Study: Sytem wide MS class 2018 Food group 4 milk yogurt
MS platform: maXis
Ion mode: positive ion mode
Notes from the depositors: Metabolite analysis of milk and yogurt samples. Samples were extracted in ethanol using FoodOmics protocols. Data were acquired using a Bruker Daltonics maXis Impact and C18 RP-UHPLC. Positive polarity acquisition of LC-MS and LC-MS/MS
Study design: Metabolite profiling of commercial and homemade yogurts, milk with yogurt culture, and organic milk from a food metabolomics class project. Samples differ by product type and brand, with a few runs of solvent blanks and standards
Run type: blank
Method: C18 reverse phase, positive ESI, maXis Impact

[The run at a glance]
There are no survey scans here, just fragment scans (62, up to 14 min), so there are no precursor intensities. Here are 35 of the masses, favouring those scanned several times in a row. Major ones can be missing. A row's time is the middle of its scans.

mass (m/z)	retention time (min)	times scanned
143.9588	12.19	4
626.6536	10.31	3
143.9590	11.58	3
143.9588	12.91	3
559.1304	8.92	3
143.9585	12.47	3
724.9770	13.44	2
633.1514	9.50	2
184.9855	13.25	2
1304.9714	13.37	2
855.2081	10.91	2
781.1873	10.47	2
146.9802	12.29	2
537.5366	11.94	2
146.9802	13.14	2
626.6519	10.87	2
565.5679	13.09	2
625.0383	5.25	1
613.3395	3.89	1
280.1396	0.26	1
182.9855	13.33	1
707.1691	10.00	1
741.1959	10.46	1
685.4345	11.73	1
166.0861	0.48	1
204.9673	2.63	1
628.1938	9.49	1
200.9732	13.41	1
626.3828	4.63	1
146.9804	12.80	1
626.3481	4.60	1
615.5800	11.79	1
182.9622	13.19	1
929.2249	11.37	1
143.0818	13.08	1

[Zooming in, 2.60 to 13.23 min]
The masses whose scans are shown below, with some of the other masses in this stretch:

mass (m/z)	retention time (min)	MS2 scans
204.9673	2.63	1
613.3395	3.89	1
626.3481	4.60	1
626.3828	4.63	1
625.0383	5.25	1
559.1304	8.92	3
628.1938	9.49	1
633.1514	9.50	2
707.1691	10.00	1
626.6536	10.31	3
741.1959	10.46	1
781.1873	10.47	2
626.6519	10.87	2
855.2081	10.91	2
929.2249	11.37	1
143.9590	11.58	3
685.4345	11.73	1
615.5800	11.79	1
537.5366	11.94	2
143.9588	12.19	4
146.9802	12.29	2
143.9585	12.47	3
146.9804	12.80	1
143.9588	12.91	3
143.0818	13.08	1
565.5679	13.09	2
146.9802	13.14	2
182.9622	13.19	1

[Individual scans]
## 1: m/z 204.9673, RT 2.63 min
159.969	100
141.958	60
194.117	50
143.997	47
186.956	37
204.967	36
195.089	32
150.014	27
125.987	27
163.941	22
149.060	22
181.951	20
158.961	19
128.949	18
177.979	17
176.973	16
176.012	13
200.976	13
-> Precursor loses H2O to 186.956, CO to 176.973, CH2O2 to 158.961. No confident formula. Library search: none.

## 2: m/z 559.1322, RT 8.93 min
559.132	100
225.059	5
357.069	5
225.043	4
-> Likely siloxane background ion. A better scan would help confirm this. Confidence 0.93.

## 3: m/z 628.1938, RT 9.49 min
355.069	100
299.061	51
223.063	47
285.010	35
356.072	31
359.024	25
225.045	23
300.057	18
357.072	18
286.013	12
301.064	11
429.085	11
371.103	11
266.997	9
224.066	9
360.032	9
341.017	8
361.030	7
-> Likely siloxane background ion. Confidence 0.95.

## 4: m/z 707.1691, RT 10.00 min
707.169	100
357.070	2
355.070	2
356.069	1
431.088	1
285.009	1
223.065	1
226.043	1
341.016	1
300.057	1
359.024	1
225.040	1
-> Likely siloxane background ion. A better scan would help confirm this. Confidence 0.93.

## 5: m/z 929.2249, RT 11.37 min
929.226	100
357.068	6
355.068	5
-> Likely siloxane background ion. A better scan would help confirm this. Confidence 0.93.

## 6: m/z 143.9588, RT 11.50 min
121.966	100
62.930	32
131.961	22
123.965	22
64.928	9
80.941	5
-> Likely inorganic or metal-containing ion. Confidence 0.80.

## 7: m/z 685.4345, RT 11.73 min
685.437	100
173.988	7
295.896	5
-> The ion is C42H63NaO4P+. Another ion of the same compound would help confirm this.

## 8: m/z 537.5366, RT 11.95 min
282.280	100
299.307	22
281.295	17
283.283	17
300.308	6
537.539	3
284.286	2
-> Best ion formula, uncertain: C34H69N2O2+. The call may need more than this one scan. Confidence 0.60.
Candidates for C34H68N2O2 [M+H]+, with the chance of each:
  0.36 N-[2-(hexadecanoylamino)ethyl]hexadecanamide, CCCCCCCCCCCCCCCC(=O)NCCNC(=O)CCCCCCCCCCCCCCC
  0.64 not listed
Fragment ions:
  281.295: C18H37N2+
  282.280: C18H36NO+
  537.539: C34H69N2O2+ precursor

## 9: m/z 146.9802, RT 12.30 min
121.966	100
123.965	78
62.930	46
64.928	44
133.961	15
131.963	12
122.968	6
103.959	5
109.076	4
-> Likely inorganic or metal-containing ion. Confidence 0.80.

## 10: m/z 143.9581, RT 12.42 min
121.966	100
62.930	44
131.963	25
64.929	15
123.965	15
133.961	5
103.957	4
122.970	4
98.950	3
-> Likely inorganic or metal-containing ion. Confidence 0.80.

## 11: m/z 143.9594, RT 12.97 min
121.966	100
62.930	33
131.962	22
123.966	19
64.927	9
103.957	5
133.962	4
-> Likely inorganic or metal-containing ion. Confidence 0.80.

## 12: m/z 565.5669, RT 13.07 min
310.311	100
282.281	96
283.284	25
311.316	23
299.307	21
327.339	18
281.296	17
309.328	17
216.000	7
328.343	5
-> Ion C36H73N2O2+, likely [M+H]+ of C36H72N2O2; structure open.

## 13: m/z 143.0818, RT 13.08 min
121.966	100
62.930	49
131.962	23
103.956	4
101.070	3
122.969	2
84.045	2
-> Best ion formula, uncertain: C6H11N2O2+. Some main peaks are unassigned, so the spectrum may be mixed.

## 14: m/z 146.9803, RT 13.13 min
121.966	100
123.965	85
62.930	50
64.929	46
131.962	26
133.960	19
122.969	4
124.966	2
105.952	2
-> Likely inorganic or metal-containing ion. Confidence 0.80.

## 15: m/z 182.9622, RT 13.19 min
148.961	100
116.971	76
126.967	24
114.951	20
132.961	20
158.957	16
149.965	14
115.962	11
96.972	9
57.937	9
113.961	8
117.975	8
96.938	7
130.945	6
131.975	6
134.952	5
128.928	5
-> Likely inorganic or metal-containing ion. Confidence 0.80.

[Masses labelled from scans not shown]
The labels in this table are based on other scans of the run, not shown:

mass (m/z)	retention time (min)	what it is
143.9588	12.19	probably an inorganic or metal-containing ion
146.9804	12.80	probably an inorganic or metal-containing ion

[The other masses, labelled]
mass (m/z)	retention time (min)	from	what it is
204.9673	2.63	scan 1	not assigned
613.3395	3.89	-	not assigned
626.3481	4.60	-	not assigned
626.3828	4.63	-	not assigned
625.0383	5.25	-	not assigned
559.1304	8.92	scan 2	probably a siloxane background ion
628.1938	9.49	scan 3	probably a siloxane background ion
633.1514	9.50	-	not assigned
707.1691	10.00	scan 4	probably a siloxane background ion
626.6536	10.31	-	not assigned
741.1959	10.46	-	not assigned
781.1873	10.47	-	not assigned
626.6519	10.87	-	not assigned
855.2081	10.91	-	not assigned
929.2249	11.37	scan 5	probably a siloxane background ion
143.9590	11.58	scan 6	probably an inorganic or metal-containing ion
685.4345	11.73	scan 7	probably C42H63NaO4P+
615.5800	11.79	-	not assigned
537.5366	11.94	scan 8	tentatively C34H69N2O2+
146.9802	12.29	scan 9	probably an inorganic or metal-containing ion
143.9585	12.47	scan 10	probably an inorganic or metal-containing ion
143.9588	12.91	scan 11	probably an inorganic or metal-containing ion
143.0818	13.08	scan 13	tentatively C6H11N2O2+ (the spectrum may be mixed)
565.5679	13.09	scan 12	probably C36H72N2O2 [M+H]+
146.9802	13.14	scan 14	probably an inorganic or metal-containing ion
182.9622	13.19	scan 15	probably an inorganic or metal-containing ion